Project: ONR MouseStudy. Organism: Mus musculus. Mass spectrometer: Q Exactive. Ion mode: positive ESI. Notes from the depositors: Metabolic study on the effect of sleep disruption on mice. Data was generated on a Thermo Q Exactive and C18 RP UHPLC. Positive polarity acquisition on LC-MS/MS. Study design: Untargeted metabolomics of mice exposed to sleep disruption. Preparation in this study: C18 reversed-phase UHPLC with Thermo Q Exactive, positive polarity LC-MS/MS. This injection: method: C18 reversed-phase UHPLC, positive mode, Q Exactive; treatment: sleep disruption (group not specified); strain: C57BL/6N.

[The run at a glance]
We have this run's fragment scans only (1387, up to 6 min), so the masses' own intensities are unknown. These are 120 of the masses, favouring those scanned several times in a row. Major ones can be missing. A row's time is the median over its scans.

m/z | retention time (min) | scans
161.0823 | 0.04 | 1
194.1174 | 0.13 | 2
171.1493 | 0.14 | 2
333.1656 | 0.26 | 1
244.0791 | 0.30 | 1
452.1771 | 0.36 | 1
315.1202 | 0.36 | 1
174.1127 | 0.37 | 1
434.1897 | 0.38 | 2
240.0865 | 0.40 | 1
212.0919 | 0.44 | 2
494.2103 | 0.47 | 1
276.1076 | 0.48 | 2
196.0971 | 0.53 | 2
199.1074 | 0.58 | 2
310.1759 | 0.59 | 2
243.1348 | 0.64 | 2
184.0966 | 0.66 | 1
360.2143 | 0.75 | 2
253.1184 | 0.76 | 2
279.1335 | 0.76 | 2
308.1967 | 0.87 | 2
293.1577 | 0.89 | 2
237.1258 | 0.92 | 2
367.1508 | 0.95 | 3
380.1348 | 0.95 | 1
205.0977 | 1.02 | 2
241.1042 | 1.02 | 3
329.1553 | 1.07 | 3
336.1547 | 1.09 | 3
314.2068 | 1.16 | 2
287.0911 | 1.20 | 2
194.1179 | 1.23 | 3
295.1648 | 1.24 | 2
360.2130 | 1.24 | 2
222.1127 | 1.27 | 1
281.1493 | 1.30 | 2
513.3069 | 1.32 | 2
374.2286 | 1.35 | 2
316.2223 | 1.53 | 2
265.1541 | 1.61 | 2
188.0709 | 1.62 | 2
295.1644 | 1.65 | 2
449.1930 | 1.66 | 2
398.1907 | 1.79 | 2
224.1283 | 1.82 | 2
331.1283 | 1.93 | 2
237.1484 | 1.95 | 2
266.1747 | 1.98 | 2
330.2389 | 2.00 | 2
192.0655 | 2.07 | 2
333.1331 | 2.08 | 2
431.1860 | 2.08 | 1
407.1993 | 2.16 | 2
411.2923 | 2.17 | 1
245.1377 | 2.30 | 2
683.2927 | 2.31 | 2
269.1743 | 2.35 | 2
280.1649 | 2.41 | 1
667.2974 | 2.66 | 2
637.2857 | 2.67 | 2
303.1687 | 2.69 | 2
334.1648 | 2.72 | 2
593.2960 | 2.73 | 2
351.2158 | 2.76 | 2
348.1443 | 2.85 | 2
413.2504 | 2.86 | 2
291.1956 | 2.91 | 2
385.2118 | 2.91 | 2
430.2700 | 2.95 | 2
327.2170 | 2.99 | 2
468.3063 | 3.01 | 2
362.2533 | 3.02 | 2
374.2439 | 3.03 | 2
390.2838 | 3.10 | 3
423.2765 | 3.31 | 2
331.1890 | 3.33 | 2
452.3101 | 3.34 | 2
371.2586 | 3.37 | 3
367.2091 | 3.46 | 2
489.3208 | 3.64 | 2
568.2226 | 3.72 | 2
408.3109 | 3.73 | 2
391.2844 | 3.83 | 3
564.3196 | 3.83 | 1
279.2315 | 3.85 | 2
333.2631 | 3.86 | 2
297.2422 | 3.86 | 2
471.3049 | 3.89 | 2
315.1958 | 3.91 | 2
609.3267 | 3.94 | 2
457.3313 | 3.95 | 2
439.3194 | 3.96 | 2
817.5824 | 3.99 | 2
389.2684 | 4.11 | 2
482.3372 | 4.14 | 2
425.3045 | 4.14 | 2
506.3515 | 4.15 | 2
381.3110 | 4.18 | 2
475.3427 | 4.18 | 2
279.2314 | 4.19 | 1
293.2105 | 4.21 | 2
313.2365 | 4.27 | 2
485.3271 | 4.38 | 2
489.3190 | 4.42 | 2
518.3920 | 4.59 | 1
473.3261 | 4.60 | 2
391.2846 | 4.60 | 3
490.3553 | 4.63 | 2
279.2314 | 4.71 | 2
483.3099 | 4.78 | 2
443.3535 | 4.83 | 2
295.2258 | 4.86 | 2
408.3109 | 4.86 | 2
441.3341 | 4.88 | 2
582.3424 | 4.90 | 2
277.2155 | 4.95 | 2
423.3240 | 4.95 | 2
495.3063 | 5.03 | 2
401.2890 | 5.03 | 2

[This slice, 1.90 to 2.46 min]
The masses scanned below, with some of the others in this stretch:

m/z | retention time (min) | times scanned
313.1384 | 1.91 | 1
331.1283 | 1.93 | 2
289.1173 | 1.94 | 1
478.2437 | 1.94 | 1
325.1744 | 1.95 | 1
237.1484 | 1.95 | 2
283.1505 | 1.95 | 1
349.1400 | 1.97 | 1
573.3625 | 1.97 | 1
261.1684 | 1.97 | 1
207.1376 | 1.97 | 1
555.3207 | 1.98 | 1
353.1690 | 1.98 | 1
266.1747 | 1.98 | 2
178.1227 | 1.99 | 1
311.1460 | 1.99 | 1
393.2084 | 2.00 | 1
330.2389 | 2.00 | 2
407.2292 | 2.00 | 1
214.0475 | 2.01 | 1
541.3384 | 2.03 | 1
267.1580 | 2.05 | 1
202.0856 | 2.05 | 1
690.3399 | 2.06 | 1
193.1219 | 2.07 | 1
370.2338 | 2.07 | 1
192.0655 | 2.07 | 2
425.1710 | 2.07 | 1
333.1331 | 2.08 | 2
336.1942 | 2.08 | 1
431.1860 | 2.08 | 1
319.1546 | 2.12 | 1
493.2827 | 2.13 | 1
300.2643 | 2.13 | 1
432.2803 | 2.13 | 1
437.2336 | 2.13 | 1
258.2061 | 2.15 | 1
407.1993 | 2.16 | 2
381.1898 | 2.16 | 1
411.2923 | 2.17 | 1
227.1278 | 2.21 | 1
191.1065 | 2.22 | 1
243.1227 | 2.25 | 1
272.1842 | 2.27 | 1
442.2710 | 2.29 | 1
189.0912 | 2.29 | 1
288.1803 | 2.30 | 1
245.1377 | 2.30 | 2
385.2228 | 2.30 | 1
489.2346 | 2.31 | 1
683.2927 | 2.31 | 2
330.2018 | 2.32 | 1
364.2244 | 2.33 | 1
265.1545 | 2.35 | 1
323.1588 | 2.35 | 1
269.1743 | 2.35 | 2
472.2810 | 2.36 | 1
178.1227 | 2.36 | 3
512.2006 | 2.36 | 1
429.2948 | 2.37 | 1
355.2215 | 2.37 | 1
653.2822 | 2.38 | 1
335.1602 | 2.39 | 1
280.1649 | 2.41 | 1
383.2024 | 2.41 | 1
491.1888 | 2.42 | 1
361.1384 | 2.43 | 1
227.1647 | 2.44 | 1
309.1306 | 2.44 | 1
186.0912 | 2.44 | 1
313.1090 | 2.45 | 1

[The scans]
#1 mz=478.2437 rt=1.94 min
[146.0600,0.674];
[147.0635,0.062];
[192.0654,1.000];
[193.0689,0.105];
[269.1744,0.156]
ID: Best ion formula, uncertain: C25H36NO8+.
Peak formulas, by exact mass: 146.0600 C9H8NO+; 192.0654 C10H10NO3+; 269.1744 C15H25O4+

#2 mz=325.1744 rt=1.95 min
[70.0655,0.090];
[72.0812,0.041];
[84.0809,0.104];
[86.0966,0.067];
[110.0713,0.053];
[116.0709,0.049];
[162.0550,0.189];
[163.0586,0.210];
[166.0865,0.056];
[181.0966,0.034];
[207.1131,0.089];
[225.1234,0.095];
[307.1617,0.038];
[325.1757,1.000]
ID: Best ion formula, uncertain: C16H25N2O5+. This scan alone may not settle the call.
Peak formulas, by exact mass: 70.0655 C4H8N+; 72.0812 C4H10N+; 84.0809 C5H10N+; 86.0966 C5H12N+; 116.0709 C5H10NO2+; 162.0550 C9H8NO2+; 166.0865 C9H12NO2+; 181.0966 C9H13N2O2+; 207.1131 C11H15N2O2+; 225.1234 C11H17N2O3+; 325.1757 C16H25N2O5+ (precursor)

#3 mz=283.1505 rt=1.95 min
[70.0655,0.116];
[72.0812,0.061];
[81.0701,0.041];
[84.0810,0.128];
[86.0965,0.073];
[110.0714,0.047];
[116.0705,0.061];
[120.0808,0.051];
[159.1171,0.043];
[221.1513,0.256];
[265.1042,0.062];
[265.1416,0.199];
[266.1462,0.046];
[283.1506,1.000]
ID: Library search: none. No confident formula. Fragments with one fitting formula: 159.1171 C12H15+, 116.0705 C5H10NO2+, 86.0965 C5H12N+, 84.0810 C5H10N+, 81.0701 C6H9+, 72.0812 C4H10N+, 70.0655 C4H8N+. Often a marker: 86.0965 (leucine or isoleucine immonium), 84.0810 (lysine or pipecolate immonium), 70.0655 (proline immonium); isomers are possible.

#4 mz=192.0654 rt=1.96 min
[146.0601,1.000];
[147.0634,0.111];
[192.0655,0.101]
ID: [M+H]+ of C10H9NO3; best candidate, uncertain: 5-hydroxyindole-3-acetic acid, O=C(O)Cc1c[nH]c2ccc(O)cc12.
Peak formulas, by exact mass: 146.0601 C9H8NO+ (loss of CH2O2); 192.0655 C10H10NO3+ (precursor)
Chance of each structure for C10H9NO3 [M+H]+: 5-hydroxyindole-3-acetic acid, O=C(O)Cc1c[nH]c2ccc(O)cc12 52%; (2-oxo-2,3-dihydro-1H-indol-3-yl)acetic acid, O=C(O)CC1C(O)=Nc2ccccc21 4%; none of these 44%

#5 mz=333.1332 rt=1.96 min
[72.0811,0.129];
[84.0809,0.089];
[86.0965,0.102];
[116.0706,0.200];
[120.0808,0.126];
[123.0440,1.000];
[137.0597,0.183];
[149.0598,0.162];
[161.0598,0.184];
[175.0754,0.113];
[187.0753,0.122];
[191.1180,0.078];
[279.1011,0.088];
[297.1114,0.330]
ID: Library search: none. Ranked ion formulas (unconfirmed): C10H27N2O6P2+ 0.17. Mass differences fit 2 H2O to 297.1114, C6H10O4 to 187.0753. Fragments with one fitting formula: 120.0808 C8H10N+, 116.0706 C5H10NO2+, 86.0965 C5H12N+, 84.0809 C5H10N+, 72.0811 C4H10N+.

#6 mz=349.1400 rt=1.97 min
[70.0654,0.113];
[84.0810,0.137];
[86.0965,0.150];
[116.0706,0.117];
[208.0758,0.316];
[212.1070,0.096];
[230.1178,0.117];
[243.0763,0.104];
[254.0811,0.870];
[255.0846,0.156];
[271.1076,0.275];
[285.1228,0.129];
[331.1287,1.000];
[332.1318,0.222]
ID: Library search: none. Ranked ion formulas (unconfirmed): C17H21N2O6+ 0.72. Top candidate: [M+H]+ of C17H20N2O6. If C17H21N2O6+: assigned ions: 331.1287 C17H19N2O5+, 285.1228 C16H17N2O3+, 271.1076 C15H15N2O3+, 254.0811 C15H12NO3+, 243.0763 C13H11N2O3+, 230.1178 C14H16NO2+, 212.1070 C14H14NO+, 208.0758 C14H10NO+, 116.0706 C5H10NO2+, 86.0965 C5H12N+, 84.0810 C5H10N+, 70.0654 C4H8N+. Mass differences fit H2O to 331.1287, CH2O2 + H2O to 285.1228.

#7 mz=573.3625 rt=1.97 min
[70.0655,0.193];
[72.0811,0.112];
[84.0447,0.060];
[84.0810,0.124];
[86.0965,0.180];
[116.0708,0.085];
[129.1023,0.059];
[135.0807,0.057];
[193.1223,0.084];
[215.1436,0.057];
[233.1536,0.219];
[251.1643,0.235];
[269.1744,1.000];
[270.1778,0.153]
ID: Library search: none. No confident formula. Fragments with one fitting formula: 135.0807 C9H11O+, 116.0708 C5H10NO2+, 86.0965 C5H12N+, 84.0810 C5H10N+, 84.0447 C4H6NO+, 72.0811 C4H10N+, 70.0655 C4H8N+. Often a marker: 86.0965 (leucine or isoleucine immonium), 70.0655 (proline immonium); isomers are possible.

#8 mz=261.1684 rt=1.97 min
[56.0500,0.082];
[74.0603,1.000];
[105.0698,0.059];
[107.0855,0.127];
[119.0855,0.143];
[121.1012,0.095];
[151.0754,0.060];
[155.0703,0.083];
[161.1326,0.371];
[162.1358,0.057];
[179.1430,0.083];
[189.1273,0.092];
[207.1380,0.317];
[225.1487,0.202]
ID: Likely formula C13H24O5 ([M+H]+, ion C13H25O5+).
Peak formulas, by exact mass: 105.0698 C8H9+; 107.0855 C8H11+; 119.0855 C9H11+; 161.1326 C12H17+; 179.1430 C12H19O+; 189.1273 C13H17O+; 207.1380 C13H19O2+ (loss of 3 H2O); 225.1487 C13H21O3+ (loss of 2 H2O)

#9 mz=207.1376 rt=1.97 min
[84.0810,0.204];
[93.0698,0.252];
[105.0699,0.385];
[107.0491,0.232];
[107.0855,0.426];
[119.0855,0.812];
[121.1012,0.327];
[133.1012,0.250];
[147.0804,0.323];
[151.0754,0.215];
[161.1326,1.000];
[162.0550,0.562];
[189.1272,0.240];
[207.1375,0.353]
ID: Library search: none. No confident formula. Mass differences fit H2O to 189.1272, CH2O2 to 161.1326, C4H8 to 151.0754. Fragments with one fitting formula: 161.1326 C12H17+, 119.0855 C9H11+, 107.0855 C8H11+, 105.0699 C8H9+, 93.0698 C7H9+, 84.0810 C5H10N+. Often a marker: 84.0810 (lysine or pipecolate immonium); isomers are possible.

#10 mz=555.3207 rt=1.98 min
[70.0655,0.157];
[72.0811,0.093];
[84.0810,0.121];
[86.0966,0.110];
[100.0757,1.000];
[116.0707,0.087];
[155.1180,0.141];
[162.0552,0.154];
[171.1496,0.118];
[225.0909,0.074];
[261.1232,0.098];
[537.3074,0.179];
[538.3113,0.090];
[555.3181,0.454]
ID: Best ion formula, uncertain: C30H43N4O6+. This scan alone may not settle the call.
Peak formulas, by exact mass: 70.0655 C4H8N+; 72.0811 C4H10N+; 84.0810 C5H10N+; 86.0966 C5H12N+; 100.0757 C5H10NO+; 116.0707 C5H10NO2+; 155.1180 C8H15N2O+; 162.0552 C9H8NO2+; 171.1496 C9H19N2O+; 225.0909 C15H13O2+; 261.1232 C14H17N2O3+; 537.3074 C30H41N4O5+ (loss of H2O); 555.3181 C30H43N4O6+ (precursor)

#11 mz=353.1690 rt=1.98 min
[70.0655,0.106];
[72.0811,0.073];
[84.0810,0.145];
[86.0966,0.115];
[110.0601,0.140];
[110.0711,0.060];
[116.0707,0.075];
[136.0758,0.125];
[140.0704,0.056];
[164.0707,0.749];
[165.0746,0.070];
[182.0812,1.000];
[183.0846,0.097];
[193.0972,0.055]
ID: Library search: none. No confident formula. Fragments with one fitting formula: 116.0707 C5H10NO2+, 110.0711 C5H8N3+, 86.0966 C5H12N+, 84.0810 C5H10N+, 72.0811 C4H10N+, 70.0655 C4H8N+.

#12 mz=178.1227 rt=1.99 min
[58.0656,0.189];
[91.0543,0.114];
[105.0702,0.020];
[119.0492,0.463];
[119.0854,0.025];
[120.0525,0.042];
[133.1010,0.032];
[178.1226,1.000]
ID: Ion formula C11H16NO+; adduct and structure open.
Peak formulas, by exact mass: 58.0656 C3H8N+; 91.0543 C7H7+ (loss of C4H9NO); 105.0702 C8H9+ (loss of C3H7NO); 119.0492 C8H7O+ (loss of C3H9N); 119.0854 C9H11+ (loss of C2H5NO); 178.1226 C11H16NO+ (precursor)
Chance of each structure for C11H16NO [M]+: (2-formylphenyl)methyl-trimethylazanium, C[N+](C)(C)Cc1ccccc1C=O 16%; trimethyl(phenacyl)azanium, C[N+](C)(C)CC(=O)c1ccccc1 9%; (3-formylphenyl)methyl-trimethylazanium, C[N+](C)(C)Cc1cccc(C=O)c1 6%; none of these 69%

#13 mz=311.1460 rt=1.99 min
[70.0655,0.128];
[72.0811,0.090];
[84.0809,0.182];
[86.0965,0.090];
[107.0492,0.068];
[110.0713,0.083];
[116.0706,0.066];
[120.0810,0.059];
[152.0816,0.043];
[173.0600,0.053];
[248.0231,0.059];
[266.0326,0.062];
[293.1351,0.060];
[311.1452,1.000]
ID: Best ion formula, uncertain: C12H19N6O4+. This spectrum alone may not be enough to confirm it.
Peak formulas, by exact mass: 70.0655 C4H8N+; 72.0811 C4H10N+; 84.0809 C5H10N+; 86.0965 C5H12N+; 107.0492 C7H7O+; 110.0713 C5H8N3+; 116.0706 C5H10NO2+; 120.0810 C8H10N+; 152.0816 C7H10N3O+; 293.1351 C12H17N6O3+ (loss of H2O); 311.1452 C12H19N6O4+ (precursor)

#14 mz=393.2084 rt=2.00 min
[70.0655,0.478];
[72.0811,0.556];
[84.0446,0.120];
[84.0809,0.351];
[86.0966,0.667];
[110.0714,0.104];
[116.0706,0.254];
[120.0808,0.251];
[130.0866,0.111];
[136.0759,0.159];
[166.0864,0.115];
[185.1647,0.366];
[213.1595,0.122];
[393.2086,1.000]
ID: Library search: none. No confident formula. Fragments with one fitting formula: 130.0866 C6H12NO2+, 120.0808 C8H10N+, 116.0706 C5H10NO2+, 86.0966 C5H12N+, 84.0809 C5H10N+, 84.0446 C4H6NO+, 72.0811 C4H10N+, 70.0655 C4H8N+. Often a marker: 120.0808 (phenylalanine immonium), 86.0966 (leucine or isoleucine immonium), 84.0809 (lysine or pipecolate immonium); isomers are possible.

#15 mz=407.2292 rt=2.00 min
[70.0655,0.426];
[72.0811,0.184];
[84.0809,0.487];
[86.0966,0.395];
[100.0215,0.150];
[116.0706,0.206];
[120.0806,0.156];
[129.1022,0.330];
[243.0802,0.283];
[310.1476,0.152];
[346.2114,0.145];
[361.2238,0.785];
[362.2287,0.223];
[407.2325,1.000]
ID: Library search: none. Ranked ion formulas (unconfirmed): C20H31N4O5+ 0.10. Mass differences fit CH2O2 to 361.2238. Fragments with one fitting formula: 120.0806 C8H10N+, 116.0706 C5H10NO2+, 86.0966 C5H12N+, 84.0809 C5H10N+, 72.0811 C4H10N+, 70.0655 C4H8N+. Often a marker: 120.0806 (phenylalanine immonium), 86.0966 (leucine or isoleucine immonium), 84.0809 (lysine or pipecolate immonium); isomers are possible.

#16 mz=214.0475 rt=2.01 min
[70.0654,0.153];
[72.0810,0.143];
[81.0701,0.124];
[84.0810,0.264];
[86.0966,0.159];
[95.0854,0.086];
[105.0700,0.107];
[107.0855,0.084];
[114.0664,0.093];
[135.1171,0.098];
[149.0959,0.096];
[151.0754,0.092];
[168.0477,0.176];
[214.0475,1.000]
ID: Comes out with scan 4, and together they fit one molecule, C10H9NO3, as [M+H]+ there and [M+Na]+ here. So this ion is probably C10H9NNaO3+.

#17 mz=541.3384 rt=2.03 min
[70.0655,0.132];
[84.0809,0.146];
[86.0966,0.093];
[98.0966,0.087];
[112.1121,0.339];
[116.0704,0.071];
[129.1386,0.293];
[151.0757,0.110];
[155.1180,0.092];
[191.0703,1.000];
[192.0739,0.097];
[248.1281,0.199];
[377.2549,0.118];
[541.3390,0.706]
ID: Likely formula C30H44N4O5 ([M+H]+, ion C30H45N4O5+).
Peak formulas, by exact mass: 70.0655 C4H8N+; 84.0809 C5H10N+; 86.0966 C5H12N+; 98.0966 C6H12N+; 112.1121 C7H14N+; 116.0704 C5H10NO2+; 129.1386 C7H17N2+; 151.0757 C9H11O2+; 155.1180 C8H15N2O+; 191.0703 C11H11O3+; 248.1281 C14H18NO3+; 377.2549 C20H33N4O3+; 541.3390 C30H45N4O5+ (precursor)

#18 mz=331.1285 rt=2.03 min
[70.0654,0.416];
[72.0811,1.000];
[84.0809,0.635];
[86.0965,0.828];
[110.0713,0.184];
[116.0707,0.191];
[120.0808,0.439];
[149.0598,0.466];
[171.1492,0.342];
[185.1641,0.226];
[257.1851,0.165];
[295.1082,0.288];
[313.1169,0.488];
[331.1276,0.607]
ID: Formula only (level 4): ion C17H19N2O5+; adduct uncertain.
Peak formulas, by exact mass: 70.0654 C4H8N+; 72.0811 C4H10N+; 84.0809 C5H10N+; 86.0965 C5H12N+; 116.0707 C5H10NO2+; 120.0808 C8H10N+; 149.0598 C9H9O2+; 295.1082 C17H15N2O3+ (loss of 2 H2O); 313.1169 C17H17N2O4+ (loss of H2O); 331.1276 C17H19N2O5+ (precursor)

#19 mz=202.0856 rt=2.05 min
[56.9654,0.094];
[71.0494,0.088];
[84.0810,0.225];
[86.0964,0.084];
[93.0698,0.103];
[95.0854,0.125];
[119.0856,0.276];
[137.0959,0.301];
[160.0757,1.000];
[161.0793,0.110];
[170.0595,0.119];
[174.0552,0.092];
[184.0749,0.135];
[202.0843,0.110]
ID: Best ion formula, uncertain: C12H12NO2+.
Peak formulas, by exact mass: 71.0494 C4H7O+; 93.0698 C7H9+; 119.0856 C9H11+ (loss of C3HNO2); 160.0757 C10H10NO+ (loss of C2H2O); 170.0595 C11H8NO+ (loss of CH4O); 174.0552 C10H8NO2+ (loss of C2H4); 184.0749 C12H10NO+ (loss of H2O); 202.0843 C12H12NO2+ (precursor)
Chance of each structure for C12H13NO3 [M+H-H2O]+: COC(=O)C(O)Cc1c[nH]c2ccccc12 10%; none of these 90%

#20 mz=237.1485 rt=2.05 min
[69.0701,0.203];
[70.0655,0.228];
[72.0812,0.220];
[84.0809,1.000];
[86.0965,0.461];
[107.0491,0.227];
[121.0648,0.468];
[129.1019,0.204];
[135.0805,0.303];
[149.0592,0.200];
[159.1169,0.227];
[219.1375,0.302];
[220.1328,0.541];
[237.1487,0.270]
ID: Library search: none. No confident formula. Mass differences fit H2O to 219.1375. Fragments with one fitting formula: 159.1169 C12H15+, 86.0965 C5H12N+, 84.0809 C5H10N+, 72.0812 C4H10N+, 70.0655 C4H8N+, 69.0701 C5H9+. Often a marker: 86.0965 (leucine or isoleucine immonium), 84.0809 (lysine or pipecolate immonium), 70.0655 (proline immonium); isomers are possible.

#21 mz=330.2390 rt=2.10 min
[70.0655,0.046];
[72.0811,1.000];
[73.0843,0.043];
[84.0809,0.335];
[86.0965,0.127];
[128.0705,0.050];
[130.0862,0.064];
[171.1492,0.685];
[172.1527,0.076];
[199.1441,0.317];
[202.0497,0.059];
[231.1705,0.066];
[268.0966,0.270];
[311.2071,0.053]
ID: Likely formula C16H31N3O4 ([M+H]+, ion C16H32N3O4+).
Peak formulas, by exact mass: 70.0655 C4H8N+; 72.0811 C4H10N+; 84.0809 C5H10N+; 86.0965 C5H12N+; 128.0705 C6H10NO2+; 130.0862 C6H12NO2+; 171.1492 C9H19N2O+; 199.1441 C10H19N2O2+; 231.1705 C11H23N2O3+ (loss of C5H9NO)
Chance of each structure for C16H31N3O4 [M+H]+: Val-Val-Leu, CC(C)CC(NC(=O)C(NC(=O)C(N)C(C)C)C(C)C)C(=O)O 29%; Val-Val-Ile, CCC(C)C(NC(=O)C(NC(=O)C(N)C(C)C)C(C)C)C(=O)O 18%; none of these 53%

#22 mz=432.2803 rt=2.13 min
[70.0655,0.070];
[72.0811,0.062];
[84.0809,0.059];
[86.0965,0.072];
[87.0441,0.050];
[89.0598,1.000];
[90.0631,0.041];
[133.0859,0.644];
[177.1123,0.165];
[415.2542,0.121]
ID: [M+NH4]+ of C18H38O10, probably Nonaethylene glycol, OCCOCCOCCOCCOCCOCCOCCOCCOCCO. Likely class: Organooxygen compounds.
Peak formulas, by exact mass: 87.0441 C4H7O2+; 89.0598 C4H9O2+ from *CCOCCO; 177.1123 C8H17O4+ from *CCOCCOCCOCCO; 415.2542 C18H39O10+ (loss of NH3)
Chance of each structure for C18H38O10 [M+NH4]+: Nonaethylene glycol, OCCOCCOCCOCCOCCOCCOCCOCCOCCO 86%; none of these 14%

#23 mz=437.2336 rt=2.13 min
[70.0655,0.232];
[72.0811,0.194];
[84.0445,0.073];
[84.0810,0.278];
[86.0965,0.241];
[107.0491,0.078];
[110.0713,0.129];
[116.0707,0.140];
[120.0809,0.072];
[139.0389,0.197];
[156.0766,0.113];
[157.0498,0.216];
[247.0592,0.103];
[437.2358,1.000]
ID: Elutes with scan 22, and the two masses fit one molecule, C18H38O10, as [M+NH4]+ there and [M+Na]+ here. Without that clue: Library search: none. No confident formula. Fragments with one fitting formula: 156.0766 C6H10N3O2+, 120.0809 C8H10N+, 116.0707 C5H10NO2+, 86.0965 C5H12N+, 84.0810 C5H10N+, 84.0445 C4H6NO+, 72.0811 C4H10N+, 70.0655 C4H8N+. Often a marker: 120.0809 (phenylalanine immonium), 86.0965 (leucine or isoleucine immonium), 84.0810 (lysine or pipecolate immonium); isomers are possible.

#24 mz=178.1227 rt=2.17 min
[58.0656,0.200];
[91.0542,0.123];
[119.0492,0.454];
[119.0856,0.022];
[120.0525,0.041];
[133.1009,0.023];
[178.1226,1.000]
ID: Ion formula C11H16NO+; adduct and structure open.
Peak formulas, by exact mass: 58.0656 C3H8N+; 91.0542 C7H7+ (loss of C4H9NO); 119.0492 C8H7O+ (loss of C3H9N); 119.0856 C9H11+ (loss of C2H5NO); 178.1226 C11H16NO+ (precursor)
Chance of each structure for C11H16NO [M]+: (2-formylphenyl)methyl-trimethylazanium, C[N+](C)(C)Cc1ccccc1C=O 16%; trimethyl(phenacyl)azanium, C[N+](C)(C)CC(=O)c1ccccc1 9%; (3-formylphenyl)methyl-trimethylazanium, C[N+](C)(C)Cc1cccc(C=O)c1 6%; none of these 69%

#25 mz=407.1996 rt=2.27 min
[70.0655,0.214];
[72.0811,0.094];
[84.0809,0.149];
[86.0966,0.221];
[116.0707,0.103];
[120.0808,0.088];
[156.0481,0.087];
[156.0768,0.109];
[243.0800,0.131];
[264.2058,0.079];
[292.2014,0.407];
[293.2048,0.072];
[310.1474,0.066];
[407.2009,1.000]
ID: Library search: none. No confident formula. Fragments with one fitting formula: 120.0808 C8H10N+, 116.0707 C5H10NO2+, 86.0966 C5H12N+, 84.0809 C5H10N+, 72.0811 C4H10N+, 70.0655 C4H8N+. Often a marker: 120.0808 (phenylalanine immonium), 86.0966 (leucine or isoleucine immonium), 84.0809 (lysine or pipecolate immonium); isomers are possible.

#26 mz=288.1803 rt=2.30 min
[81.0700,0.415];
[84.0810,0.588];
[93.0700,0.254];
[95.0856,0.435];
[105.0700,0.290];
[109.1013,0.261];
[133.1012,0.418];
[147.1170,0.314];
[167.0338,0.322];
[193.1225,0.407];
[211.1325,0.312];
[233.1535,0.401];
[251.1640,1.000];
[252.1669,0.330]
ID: Best ion formula, uncertain: C14H26NO5+.
Peak formulas, by exact mass: 81.0700 C6H9+; 93.0700 C7H9+; 95.0856 C7H11+; 105.0700 C8H9+; 109.1013 C8H13+; 147.1170 C11H15+; 193.1225 C12H17O2+; 211.1325 C12H19O3+ (loss of C2H7NO2)

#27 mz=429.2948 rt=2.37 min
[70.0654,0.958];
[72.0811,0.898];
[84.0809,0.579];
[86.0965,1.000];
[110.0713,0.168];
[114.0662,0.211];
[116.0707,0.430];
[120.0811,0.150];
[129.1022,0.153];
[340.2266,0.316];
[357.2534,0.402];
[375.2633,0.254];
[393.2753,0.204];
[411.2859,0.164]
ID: Likely formula C22H40N2O6 ([M+H]+, ion C22H41N2O6+).
Peak formulas, by exact mass: 70.0654 C4H8N+; 72.0811 C4H10N+; 84.0809 C5H10N+; 86.0965 C5H12N+; 116.0707 C5H10NO2+; 120.0811 C8H10N+; 129.1022 C6H13N2O+; 340.2266 C22H30NO2+; 357.2534 C22H33N2O2+; 375.2633 C22H35N2O3+ (loss of 3 H2O); 393.2753 C22H37N2O4+ (loss of 2 H2O); 411.2859 C22H39N2O5+ (loss of H2O)

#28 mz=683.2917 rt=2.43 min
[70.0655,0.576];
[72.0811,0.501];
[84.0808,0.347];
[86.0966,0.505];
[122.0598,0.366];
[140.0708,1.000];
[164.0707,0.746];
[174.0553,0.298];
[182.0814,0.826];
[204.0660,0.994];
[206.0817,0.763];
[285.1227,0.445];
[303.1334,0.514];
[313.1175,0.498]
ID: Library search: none. No confident formula. Fragments with one fitting formula: 86.0966 C5H12N+, 84.0808 C5H10N+, 72.0811 C4H10N+, 70.0655 C4H8N+. Often a marker: 86.0966 (leucine or isoleucine immonium), 84.0808 (lysine or pipecolate immonium), 70.0655 (proline immonium); isomers are possible.

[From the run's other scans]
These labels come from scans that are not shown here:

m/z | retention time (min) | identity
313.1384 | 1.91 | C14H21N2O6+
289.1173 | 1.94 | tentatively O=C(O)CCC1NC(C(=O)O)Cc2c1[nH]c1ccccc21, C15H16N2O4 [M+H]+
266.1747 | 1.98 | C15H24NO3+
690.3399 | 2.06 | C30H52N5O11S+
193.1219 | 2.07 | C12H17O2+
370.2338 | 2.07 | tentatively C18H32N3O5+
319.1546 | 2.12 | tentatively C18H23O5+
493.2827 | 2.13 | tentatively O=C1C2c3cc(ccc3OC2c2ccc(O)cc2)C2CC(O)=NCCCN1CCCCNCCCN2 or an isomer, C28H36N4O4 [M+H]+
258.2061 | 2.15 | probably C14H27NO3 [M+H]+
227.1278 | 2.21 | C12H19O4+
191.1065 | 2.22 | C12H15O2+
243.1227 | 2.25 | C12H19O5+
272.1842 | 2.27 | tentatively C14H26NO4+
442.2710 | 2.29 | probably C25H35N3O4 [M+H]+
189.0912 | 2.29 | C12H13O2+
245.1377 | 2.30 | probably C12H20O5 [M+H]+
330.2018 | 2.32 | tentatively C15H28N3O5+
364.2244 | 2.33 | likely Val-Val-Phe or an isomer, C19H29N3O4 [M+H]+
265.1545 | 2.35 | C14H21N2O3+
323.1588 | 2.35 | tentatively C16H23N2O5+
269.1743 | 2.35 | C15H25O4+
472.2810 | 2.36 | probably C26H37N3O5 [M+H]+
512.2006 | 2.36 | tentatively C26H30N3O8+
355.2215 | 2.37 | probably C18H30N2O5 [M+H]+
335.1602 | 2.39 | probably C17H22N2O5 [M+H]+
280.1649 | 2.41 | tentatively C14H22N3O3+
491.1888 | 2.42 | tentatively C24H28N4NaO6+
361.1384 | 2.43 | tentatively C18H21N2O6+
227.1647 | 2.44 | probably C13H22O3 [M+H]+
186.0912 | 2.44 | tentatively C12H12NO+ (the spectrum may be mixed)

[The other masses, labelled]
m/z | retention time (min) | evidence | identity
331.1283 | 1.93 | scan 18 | C17H19N2O5+
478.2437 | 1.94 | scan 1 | tentatively C25H36NO8+
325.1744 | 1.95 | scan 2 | tentatively C16H25N2O5+
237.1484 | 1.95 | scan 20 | unassigned
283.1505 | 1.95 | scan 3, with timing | probably [M+Na]+ of the molecule that gives 261.1684 (C13H24O5)
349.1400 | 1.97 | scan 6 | unassigned
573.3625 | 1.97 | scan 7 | unassigned
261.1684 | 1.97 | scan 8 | probably C13H24O5 [M+H]+
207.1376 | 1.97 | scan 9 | unassigned
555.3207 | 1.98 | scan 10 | tentatively C30H43N4O6+
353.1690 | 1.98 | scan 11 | unassigned
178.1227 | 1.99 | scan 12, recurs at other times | C11H16NO+ (perhaps background, or a peak's tail)
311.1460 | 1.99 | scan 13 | tentatively C12H19N6O4+
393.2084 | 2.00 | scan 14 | unassigned
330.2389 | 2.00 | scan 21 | probably C16H31N3O4 [M+H]+
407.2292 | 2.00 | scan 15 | unassigned
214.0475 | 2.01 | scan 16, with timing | probably [M+Na]+ of the molecule that gives 192.0655 (tentatively 5-hydroxyindole-3-acetic acid)
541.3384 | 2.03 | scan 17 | probably C30H44N4O5 [M+H]+
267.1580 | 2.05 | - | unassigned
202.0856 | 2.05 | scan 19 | tentatively C12H12NO2+
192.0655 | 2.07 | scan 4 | tentatively 5-hydroxyindole-3-acetic acid, C10H9NO3 [M+H]+
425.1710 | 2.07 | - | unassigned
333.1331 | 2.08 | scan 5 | unassigned
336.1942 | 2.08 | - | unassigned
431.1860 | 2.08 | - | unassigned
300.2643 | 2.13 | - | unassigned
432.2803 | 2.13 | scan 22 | likely Nonaethylene glycol, C18H38O10 [M+NH4]+, usually a lab contaminant
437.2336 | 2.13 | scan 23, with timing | probably [M+Na]+ of the molecule that gives 432.2803 (likely Nonaethylene glycol), usually a lab contaminant
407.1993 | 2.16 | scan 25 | unassigned
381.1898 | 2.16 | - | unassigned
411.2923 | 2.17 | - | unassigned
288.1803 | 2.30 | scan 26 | tentatively C14H26NO5+
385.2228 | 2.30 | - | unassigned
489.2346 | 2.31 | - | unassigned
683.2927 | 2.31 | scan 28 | unassigned
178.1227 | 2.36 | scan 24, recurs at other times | C11H16NO+ (perhaps background, or a peak's tail)
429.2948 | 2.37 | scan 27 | probably C22H40N2O6 [M+H]+
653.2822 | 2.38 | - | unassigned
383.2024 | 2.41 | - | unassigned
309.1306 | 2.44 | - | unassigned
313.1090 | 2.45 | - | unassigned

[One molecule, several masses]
- At 1.97 min, 2 masses probably come from one molecule, C13H24O5: 261.1684 [M+H]+ and 283.1505 [M+Na]+.
- At 2.07 min, 2 masses probably come from one molecule, tentatively 5-hydroxyindole-3-acetic acid (C10H9NO3): 192.0655 [M+H]+ and 214.0475 [M+Na]+.
- At 2.13 min, 2 masses probably come from one molecule, likely Nonaethylene glycol (C18H38O10), usually a lab contaminant: 432.2803 [M+NH4]+ and 437.2336 [M+Na]+.